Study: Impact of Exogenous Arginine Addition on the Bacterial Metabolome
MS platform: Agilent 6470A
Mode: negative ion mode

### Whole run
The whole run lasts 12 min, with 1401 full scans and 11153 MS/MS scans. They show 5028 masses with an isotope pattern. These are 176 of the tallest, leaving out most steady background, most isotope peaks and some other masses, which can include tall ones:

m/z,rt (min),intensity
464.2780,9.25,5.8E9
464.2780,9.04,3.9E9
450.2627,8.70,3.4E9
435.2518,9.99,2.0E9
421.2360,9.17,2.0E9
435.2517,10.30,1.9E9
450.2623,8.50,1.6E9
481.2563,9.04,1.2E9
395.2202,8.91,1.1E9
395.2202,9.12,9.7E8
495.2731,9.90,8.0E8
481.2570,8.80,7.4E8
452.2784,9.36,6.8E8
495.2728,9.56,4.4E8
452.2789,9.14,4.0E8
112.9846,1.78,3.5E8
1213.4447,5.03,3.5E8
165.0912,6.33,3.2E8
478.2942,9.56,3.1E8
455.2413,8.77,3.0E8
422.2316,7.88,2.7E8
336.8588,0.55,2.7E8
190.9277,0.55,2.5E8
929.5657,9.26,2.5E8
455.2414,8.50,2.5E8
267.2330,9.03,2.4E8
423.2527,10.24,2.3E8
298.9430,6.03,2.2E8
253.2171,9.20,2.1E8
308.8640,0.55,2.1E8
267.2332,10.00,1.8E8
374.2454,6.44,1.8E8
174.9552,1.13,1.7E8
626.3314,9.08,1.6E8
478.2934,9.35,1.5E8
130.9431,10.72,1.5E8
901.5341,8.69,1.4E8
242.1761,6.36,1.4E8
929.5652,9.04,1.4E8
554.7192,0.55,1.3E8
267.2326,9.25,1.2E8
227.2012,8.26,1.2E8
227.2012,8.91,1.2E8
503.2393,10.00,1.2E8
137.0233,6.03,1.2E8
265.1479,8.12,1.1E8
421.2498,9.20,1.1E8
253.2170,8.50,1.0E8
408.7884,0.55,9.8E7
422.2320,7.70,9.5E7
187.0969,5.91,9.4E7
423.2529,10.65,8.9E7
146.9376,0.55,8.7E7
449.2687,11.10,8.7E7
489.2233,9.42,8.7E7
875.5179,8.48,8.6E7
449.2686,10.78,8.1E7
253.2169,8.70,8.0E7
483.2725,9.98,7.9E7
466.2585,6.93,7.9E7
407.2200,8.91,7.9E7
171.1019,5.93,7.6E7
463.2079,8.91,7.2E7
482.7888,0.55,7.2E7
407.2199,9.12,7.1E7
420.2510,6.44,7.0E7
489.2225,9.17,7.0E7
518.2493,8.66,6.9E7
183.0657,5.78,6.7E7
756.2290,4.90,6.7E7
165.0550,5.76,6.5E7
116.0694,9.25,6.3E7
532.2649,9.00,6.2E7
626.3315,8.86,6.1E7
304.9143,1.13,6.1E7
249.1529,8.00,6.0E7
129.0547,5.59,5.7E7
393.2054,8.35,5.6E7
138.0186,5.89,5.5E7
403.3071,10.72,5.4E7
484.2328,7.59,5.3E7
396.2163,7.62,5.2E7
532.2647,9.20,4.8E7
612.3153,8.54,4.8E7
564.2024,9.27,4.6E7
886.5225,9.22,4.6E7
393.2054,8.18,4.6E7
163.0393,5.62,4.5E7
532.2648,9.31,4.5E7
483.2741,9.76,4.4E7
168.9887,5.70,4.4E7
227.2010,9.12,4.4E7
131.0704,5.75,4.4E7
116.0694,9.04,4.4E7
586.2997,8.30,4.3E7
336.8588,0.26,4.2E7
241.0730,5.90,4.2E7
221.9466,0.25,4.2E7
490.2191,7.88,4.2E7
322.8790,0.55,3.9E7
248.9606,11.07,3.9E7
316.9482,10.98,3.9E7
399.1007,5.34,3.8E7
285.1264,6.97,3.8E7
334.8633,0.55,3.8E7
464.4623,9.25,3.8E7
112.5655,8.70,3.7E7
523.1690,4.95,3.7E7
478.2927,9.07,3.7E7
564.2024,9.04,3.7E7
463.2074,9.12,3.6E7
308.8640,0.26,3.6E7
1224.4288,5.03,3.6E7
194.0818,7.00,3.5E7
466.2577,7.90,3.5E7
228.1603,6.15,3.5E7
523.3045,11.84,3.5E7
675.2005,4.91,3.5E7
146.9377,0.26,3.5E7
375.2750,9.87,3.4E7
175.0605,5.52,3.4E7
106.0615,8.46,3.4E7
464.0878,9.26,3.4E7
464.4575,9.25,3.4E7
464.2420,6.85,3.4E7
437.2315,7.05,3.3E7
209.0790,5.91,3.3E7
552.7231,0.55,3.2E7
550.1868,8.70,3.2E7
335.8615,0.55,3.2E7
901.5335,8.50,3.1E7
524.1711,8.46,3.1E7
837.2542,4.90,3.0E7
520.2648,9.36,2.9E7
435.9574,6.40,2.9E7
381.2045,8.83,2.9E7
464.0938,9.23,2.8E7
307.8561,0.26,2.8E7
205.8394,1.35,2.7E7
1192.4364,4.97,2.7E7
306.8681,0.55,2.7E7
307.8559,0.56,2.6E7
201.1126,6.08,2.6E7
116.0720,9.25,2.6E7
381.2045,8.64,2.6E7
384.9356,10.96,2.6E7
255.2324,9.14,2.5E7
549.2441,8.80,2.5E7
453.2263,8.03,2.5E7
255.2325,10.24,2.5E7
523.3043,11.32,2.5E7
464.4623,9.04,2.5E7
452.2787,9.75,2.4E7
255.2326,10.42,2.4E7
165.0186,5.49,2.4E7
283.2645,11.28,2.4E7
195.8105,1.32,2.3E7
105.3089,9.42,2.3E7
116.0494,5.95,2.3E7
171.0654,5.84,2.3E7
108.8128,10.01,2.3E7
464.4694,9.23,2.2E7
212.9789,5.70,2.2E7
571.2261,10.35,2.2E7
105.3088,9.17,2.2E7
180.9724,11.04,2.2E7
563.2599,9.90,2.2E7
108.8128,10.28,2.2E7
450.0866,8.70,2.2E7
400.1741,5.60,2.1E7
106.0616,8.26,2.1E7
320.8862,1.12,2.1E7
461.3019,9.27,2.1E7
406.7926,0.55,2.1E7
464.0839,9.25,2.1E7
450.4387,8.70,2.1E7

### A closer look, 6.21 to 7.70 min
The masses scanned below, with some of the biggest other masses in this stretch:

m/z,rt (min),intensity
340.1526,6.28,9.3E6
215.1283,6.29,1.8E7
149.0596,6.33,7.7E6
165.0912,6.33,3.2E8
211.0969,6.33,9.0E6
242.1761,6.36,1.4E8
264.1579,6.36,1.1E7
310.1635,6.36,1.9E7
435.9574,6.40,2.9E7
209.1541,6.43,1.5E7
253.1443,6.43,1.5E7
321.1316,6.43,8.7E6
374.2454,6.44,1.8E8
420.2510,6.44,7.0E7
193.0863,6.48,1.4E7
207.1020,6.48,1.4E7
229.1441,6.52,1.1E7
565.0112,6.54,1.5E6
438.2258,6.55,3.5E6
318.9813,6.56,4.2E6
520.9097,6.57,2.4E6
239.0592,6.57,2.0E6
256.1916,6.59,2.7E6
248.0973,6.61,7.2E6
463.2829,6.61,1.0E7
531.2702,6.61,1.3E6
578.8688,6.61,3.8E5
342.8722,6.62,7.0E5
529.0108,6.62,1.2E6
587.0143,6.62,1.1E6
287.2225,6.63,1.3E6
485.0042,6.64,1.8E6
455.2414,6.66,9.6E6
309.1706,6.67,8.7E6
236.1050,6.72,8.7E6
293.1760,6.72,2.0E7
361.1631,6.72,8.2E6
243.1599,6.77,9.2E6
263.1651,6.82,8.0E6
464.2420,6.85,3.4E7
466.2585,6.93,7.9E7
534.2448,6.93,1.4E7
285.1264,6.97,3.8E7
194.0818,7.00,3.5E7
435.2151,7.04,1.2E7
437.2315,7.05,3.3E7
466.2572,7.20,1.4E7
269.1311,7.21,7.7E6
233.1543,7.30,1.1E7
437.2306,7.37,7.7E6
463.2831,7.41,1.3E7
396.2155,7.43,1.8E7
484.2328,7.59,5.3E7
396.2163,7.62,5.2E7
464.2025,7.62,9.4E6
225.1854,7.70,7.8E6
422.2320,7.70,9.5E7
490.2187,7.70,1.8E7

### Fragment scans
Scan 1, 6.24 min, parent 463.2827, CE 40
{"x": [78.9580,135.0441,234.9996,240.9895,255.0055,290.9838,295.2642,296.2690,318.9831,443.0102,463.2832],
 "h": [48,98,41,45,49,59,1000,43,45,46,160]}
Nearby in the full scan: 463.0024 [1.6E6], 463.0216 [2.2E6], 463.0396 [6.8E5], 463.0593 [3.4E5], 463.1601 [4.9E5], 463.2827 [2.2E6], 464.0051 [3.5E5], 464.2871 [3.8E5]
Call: Ion C23H44O7P-, likely [M-H]- of C23H45O7P; structure open. (p = 0.88) Class: Glycerophospholipids. This scan alone may not settle the call. The spectrum may be mixed.
Peak assignments: m/z 78.9580 O3P-; m/z 135.0441 C8H7O2-; m/z 295.2642 C19H35O2-; m/z 463.2832 C23H44O7P- (precursor)

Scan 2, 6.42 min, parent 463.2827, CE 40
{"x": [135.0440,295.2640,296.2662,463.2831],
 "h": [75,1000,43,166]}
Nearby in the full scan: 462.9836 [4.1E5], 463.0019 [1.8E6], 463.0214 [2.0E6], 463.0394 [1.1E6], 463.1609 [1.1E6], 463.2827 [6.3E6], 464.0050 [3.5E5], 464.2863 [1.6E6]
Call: Ion C23H44O7P-, likely [M-H]- of C23H45O7P; structure open. (p = 0.88) Class: Glycerophospholipids. This scan alone may not settle the call. The spectrum may be mixed.
Peak assignments: m/z 135.0440 C8H7O2-; m/z 295.2640 C19H35O2-; m/z 463.2831 C23H44O7P- (precursor)

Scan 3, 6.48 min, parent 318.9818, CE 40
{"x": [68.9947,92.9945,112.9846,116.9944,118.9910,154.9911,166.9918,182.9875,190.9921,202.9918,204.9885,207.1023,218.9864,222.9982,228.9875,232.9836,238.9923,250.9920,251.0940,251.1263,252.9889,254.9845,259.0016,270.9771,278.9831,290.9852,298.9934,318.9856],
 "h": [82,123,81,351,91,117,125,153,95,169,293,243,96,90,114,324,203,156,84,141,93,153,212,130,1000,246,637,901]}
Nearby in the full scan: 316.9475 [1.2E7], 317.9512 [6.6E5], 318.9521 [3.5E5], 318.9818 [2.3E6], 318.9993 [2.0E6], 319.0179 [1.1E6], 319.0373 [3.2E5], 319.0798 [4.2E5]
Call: Formula: undetermined. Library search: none. The spectrum may be mixed.

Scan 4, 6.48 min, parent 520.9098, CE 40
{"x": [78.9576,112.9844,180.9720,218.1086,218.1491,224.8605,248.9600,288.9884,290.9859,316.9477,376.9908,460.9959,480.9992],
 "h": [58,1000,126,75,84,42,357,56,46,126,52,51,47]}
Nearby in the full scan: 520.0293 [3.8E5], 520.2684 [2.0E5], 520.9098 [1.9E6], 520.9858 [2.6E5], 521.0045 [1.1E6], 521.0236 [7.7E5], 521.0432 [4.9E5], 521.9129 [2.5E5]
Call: Reads as inorganic or metal-containing ion. (p = 0.80) The spectrum may be mixed.

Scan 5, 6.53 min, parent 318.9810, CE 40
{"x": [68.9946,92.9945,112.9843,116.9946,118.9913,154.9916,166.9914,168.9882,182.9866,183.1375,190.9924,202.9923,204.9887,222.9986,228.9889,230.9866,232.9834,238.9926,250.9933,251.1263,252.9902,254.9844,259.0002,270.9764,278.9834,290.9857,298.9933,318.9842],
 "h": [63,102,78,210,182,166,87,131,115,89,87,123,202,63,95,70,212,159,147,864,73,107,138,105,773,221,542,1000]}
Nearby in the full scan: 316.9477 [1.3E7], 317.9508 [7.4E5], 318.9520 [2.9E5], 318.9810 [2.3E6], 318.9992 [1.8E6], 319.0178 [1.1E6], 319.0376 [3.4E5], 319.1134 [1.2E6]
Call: Formula: undetermined. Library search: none. The spectrum may be mixed.

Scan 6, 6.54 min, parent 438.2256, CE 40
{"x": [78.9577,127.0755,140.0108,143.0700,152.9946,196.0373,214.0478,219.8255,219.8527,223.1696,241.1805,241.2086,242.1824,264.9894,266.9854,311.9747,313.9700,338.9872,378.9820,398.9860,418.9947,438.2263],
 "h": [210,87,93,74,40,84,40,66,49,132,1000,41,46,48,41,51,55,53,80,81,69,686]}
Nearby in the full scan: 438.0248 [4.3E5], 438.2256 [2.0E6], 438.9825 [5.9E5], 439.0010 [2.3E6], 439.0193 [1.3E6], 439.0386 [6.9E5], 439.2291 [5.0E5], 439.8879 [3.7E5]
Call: Likely the lipid PE 14:0 (C19H38NO8P, [M-H]-). (p = 0.73).
Peak assignments: m/z 78.9577 O3P-; m/z 127.0755 C7H11O2-; m/z 140.0108 C2H7NO4P-; m/z 143.0700 C7H11O3-; m/z 152.9946 C3H6O5P-; m/z 196.0373 C5H11NO5P-; m/z 214.0478 C5H13NO6P-; m/z 223.1696 C14H23O2-; m/z 241.1805 C14H25O3-; m/z 438.2263 C19H37NO8P- (precursor)

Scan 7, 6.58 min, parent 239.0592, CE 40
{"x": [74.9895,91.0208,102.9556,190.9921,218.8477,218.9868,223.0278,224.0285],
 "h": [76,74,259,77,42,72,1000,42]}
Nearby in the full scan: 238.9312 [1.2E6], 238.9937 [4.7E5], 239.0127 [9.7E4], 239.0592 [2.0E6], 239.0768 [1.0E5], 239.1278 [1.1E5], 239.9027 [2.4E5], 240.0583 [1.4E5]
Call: Formula candidates: C8H15O6S-, score 0.12; C9H11N4O2S-, score 0.09. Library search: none. The spectrum may be mixed.

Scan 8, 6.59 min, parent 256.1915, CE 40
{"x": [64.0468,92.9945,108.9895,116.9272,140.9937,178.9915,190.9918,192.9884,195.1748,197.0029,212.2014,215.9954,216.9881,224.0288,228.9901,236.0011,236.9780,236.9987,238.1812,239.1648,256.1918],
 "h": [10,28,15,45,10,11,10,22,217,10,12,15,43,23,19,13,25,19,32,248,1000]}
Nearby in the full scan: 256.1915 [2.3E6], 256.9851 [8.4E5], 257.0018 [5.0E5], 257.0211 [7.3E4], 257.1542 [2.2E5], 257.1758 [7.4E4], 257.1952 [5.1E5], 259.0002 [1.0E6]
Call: Ion C14H26NO3-, likely [M-H]- of C14H27NO3; structure open. (p = 0.96). Class: Fatty Acyls.
Chance of each structure for C14H27NO3 [M-H]-: 14-amino-14-oxotetradecanoic acid, NC(=O)CCCCCCCCCCCCC(=O)O (in silico) (20%); something else (80%)
Peak assignments: m/z 195.1748 C13H23O- loss of CH3NO2; m/z 212.2014 C13H26NO- loss of CO2; m/z 238.1812 C14H24NO2- loss of H2O; m/z 239.1648 C14H23O3- loss of NH3; m/z 256.1918 C14H26NO3- (precursor)

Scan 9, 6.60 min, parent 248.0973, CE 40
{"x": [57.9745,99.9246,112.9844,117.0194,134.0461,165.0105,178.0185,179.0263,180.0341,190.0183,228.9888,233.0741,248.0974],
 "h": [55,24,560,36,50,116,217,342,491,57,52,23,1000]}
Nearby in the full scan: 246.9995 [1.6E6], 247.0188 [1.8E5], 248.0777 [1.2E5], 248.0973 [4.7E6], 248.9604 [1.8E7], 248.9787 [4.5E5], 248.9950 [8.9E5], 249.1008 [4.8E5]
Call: Ion C11H14N5S-, likely [M-H]- of C11H15N5S; structure open. (p = 0.98). Class: Imidazopyrimidines.
Chance of each structure for C11H15N5S [M-H]-: N-(3-methylbut-2-enyl)-2-methylsulfanyl-7H-purin-6-amine, CSc1nc(NCC=C(C)C)c2[nH]cnc2n1 (43%); N-(3-methylbut-2-enyl)-8-methylsulfanyl-7H-purin-6-amine, CSc1nc2ncnc(NCC=C(C)C)c2[nH]1 (9%); something else (48%)
Peak assignments: m/z 57.9745 CNS-; m/z 134.0461 C5H4N5-; m/z 178.0185 C6H4N5S- loss of C5H10; m/z 180.0341 C6H6N5S- loss of C5H8; m/z 190.0183 C7H4N5S- loss of C4H10; m/z 248.0974 C11H14N5S- (precursor)

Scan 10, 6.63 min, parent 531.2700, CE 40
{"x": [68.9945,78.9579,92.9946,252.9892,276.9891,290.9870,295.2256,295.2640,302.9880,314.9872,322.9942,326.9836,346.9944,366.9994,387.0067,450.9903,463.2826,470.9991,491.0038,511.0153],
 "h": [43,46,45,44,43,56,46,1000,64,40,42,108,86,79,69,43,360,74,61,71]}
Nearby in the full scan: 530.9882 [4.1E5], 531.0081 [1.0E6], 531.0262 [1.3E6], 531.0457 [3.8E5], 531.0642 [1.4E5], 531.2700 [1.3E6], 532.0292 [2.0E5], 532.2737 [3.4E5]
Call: This mass peaks at the same time as that of scan 1, and the two masses fit one molecule, C23H45O7P, as [M-H]- there and [M-H+HCOONa]- here. The ion is then C24H45NaO9P-.
Peak assignments: m/z 68.9945 CH2NaO2-; m/z 78.9579 O3P-; m/z 92.9946 C3H2NaO2-; m/z 295.2640 C19H35O2-

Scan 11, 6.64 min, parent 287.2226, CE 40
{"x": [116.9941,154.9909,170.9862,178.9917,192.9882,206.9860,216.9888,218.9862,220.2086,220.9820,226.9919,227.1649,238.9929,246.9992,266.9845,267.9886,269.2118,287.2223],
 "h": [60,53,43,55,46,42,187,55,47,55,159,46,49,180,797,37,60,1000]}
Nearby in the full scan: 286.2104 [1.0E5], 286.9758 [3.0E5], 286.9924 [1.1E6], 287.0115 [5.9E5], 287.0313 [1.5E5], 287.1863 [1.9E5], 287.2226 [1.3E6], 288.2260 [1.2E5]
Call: Ion formula probably C16H31O4-. The spectrum may be mixed.

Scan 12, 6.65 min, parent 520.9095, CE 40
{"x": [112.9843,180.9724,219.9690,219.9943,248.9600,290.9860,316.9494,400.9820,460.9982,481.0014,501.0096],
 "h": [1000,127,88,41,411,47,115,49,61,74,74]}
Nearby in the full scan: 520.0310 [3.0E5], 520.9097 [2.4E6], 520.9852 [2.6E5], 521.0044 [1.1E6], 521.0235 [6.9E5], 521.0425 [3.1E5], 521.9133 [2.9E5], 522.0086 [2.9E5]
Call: Reads as inorganic or metal-containing ion. (p = 0.80) The spectrum may be mixed.

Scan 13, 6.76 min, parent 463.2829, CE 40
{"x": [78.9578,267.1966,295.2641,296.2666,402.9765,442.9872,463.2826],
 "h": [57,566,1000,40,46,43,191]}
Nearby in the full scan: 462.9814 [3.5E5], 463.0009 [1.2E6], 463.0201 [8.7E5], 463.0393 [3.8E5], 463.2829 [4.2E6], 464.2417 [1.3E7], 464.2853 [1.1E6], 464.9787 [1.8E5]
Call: Ion C23H44O7P-, likely [M-H]- of C23H45O7P; structure open. (p = 0.87). Class: Glycerophospholipids.
Peak assignments: m/z 78.9578 O3P-; m/z 267.1966 C16H27O3-; m/z 295.2641 C19H35O2-; m/z 463.2826 C23H44O7P- (precursor)

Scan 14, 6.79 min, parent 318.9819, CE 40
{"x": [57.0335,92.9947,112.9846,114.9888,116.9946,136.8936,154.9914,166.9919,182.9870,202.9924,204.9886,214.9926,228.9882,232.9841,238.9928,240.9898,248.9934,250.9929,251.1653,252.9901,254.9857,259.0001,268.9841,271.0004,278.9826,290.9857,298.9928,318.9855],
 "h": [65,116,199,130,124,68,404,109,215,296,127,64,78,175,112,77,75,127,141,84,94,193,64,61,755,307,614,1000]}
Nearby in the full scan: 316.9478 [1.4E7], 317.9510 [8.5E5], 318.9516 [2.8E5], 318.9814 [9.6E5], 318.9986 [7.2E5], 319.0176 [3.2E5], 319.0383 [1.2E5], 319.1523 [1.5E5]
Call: Neutral losses: CO to 290.9857. Formula: undetermined. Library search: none. The spectrum may be mixed.

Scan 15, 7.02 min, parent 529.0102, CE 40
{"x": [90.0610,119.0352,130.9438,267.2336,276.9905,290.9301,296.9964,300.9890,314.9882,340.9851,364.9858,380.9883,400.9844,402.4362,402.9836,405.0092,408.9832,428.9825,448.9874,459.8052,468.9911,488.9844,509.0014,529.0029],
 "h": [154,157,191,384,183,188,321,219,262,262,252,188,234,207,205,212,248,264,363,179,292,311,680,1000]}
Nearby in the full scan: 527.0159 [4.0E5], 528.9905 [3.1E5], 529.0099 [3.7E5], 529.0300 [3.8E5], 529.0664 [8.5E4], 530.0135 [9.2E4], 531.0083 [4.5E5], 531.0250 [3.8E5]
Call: Neutral losses: HF to 509.0014, C2H4O2 to 468.9911. Formula: undetermined. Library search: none. The spectrum may be mixed.

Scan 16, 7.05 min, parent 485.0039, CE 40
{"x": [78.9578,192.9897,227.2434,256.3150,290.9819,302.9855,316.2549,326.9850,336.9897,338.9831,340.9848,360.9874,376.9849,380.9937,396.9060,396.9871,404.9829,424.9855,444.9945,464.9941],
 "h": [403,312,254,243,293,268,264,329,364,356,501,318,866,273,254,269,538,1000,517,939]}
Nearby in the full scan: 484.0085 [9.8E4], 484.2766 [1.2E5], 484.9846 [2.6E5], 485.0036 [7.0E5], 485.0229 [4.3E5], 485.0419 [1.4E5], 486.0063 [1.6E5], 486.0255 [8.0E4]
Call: Neutral losses: HF to 464.9941, C2H4O2 to 424.9855. Formula: undetermined. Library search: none. The spectrum may be mixed.

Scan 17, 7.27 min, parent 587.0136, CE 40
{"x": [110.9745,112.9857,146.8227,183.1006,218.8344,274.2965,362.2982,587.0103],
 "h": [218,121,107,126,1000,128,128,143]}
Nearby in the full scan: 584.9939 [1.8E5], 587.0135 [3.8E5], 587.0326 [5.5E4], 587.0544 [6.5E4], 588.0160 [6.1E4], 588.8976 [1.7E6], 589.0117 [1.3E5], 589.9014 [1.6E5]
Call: Reads as inorganic or metal-containing ion. (p = 0.65)

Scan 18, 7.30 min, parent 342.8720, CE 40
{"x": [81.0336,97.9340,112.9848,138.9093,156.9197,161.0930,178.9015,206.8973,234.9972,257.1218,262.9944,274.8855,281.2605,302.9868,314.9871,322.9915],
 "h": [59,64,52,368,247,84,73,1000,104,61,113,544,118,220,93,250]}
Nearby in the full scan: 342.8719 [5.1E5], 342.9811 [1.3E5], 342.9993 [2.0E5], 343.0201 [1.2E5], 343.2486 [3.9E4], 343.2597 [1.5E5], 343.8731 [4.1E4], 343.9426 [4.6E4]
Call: Reads as inorganic or metal-containing ion. (p = 0.80) The spectrum may be mixed.

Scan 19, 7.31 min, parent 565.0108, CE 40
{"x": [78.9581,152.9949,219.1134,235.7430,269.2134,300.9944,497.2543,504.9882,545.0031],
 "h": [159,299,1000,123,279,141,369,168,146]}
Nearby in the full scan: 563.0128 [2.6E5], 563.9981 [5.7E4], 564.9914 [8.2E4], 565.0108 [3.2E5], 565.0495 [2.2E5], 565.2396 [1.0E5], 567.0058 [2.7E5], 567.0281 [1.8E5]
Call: Formula: undetermined. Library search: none. The spectrum may be mixed.

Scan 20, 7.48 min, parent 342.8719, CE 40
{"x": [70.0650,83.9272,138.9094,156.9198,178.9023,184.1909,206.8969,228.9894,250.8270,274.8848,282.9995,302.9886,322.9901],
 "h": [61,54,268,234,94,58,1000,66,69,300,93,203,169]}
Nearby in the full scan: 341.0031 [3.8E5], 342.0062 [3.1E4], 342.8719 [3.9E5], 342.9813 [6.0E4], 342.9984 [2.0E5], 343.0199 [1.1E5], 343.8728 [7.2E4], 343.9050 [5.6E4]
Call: Reads as inorganic or metal-containing ion. (p = 0.80)

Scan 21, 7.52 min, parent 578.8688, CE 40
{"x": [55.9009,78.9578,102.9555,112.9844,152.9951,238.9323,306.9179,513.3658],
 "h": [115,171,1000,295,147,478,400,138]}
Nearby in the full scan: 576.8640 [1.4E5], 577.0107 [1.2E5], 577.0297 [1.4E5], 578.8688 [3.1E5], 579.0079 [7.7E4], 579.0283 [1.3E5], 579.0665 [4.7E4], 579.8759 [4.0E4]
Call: Reads as inorganic or metal-containing ion. (p = 0.80)

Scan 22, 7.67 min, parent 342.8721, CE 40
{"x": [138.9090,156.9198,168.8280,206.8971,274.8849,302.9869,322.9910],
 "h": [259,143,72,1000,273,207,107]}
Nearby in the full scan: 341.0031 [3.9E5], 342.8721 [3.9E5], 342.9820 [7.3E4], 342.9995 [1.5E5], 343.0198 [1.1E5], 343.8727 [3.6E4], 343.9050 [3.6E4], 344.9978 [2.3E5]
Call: Reads as inorganic or metal-containing ion. (p = 0.80)

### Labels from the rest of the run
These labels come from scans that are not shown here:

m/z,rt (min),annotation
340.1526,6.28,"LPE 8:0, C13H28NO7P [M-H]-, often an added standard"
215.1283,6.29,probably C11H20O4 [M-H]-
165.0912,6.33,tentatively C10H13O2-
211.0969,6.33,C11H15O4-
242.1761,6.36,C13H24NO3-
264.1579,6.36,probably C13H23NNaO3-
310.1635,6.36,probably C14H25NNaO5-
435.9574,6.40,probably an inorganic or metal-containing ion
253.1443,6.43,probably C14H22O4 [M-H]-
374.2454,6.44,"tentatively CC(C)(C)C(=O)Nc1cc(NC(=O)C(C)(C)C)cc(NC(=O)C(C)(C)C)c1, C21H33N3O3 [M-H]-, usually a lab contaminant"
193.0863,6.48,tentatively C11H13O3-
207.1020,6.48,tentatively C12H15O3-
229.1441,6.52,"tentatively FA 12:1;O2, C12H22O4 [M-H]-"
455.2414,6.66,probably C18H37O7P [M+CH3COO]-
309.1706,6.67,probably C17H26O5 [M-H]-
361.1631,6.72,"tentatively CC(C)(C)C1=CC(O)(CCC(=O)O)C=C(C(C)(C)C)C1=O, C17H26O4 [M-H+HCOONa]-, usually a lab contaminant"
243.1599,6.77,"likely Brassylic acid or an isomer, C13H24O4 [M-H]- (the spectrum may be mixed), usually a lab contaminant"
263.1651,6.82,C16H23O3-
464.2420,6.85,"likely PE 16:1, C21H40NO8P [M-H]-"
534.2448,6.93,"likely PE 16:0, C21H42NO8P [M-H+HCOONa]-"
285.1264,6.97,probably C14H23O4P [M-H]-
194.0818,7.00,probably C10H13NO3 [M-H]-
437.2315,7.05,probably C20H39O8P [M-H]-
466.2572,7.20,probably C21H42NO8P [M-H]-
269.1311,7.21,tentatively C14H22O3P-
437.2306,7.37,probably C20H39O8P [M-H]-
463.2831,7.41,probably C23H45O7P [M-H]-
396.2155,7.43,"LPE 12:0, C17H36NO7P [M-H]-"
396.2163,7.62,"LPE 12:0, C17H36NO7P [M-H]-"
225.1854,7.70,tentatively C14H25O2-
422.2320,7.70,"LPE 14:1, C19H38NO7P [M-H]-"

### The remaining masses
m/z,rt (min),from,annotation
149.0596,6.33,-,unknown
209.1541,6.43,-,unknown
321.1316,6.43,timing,probably [M-H+HCOONa]- of the molecule that gives 253.1443 (C14H22O4)
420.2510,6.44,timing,"probably [M+HCOO]- of the molecule that gives 374.2454 (C21H33N3O3), usually a lab contaminant"
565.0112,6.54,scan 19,unknown
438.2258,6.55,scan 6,"likely PE 14:0, C19H38NO8P [M-H]-"
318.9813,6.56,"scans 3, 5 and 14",unknown
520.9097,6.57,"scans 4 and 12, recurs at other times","probably an inorganic or metal-containing ion (perhaps background, or a peak's tail)"
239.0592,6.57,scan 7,unknown
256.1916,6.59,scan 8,probably C14H27NO3 [M-H]-
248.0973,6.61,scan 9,probably C11H15N5S [M-H]-
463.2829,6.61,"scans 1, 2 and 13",probably C23H45O7P [M-H]- (the spectrum may be mixed)
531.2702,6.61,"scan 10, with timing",probably [M-H+HCOONa]- of the molecule that gives 463.2829 (C23H45O7P)
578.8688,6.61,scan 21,probably an inorganic or metal-containing ion
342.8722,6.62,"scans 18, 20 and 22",probably an inorganic or metal-containing ion
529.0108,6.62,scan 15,unknown
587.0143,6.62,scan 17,probably an inorganic or metal-containing ion
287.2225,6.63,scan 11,tentatively C16H31O4- (the spectrum may be mixed)
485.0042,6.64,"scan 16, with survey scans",probably an isotope peak of 483.0079
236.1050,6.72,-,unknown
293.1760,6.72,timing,"probably [M-H]- of the molecule that gives 361.1631 (tentatively CC(C)(C)C1=CC(O)(CCC(=O)O)C=C(C(C)(C)C)C1=O), usually a lab contaminant"
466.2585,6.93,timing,probably [M-H]- of the molecule that gives 534.2448 (likely PE 16:0)
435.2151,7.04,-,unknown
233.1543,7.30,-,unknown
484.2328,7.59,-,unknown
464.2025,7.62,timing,probably [M-H+HCOONa]- of the molecule that gives 396.2163 (LPE 12:0)
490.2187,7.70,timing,probably [M-H+HCOONa]- of the molecule that gives 422.2320 (LPE 14:1)

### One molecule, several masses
- At 6.43 min, 2 masses probably come from one molecule, C14H22O4: 253.1443 [M-H]- and 321.1316 [M-H+HCOONa]-.
- At 6.44 min, 2 masses probably come from one molecule, tentatively CC(C)(C)C(=O)Nc1cc(NC(=O)C(C)(C)C)cc(NC(=O)C(C)(C)C)c1 (C21H33N3O3), usually a lab contaminant: 374.2454 [M-H]- and 420.2510 [M+HCOO]-.
- At 6.61 min, 2 masses probably come from one molecule, C23H45O7P: 463.2829 [M-H]- and 531.2702 [M-H+HCOONa]-.
- At 6.72 min, 2 masses probably come from one molecule, tentatively CC(C)(C)C1=CC(O)(CCC(=O)O)C=C(C(C)(C)C)C1=O (C17H26O4), usually a lab contaminant: 361.1631 [M-H+HCOONa]- and 293.1760 [M-H]-.
- At 6.93 min, 2 masses probably come from one molecule, likely PE 16:0 (C21H42NO8P): 534.2448 [M-H+HCOONa]- and 466.2585 [M-H]-.
- At 7.62 min, 2 masses probably come from one molecule, LPE 12:0 (C17H36NO7P): 396.2163 [M-H]- and 464.2025 [M-H+HCOONa]-.
- At 7.70 min, 2 masses probably come from one molecule, LPE 14:1 (C19H38NO7P): 422.2320 [M-H]- and 490.2187 [M-H+HCOONa]-.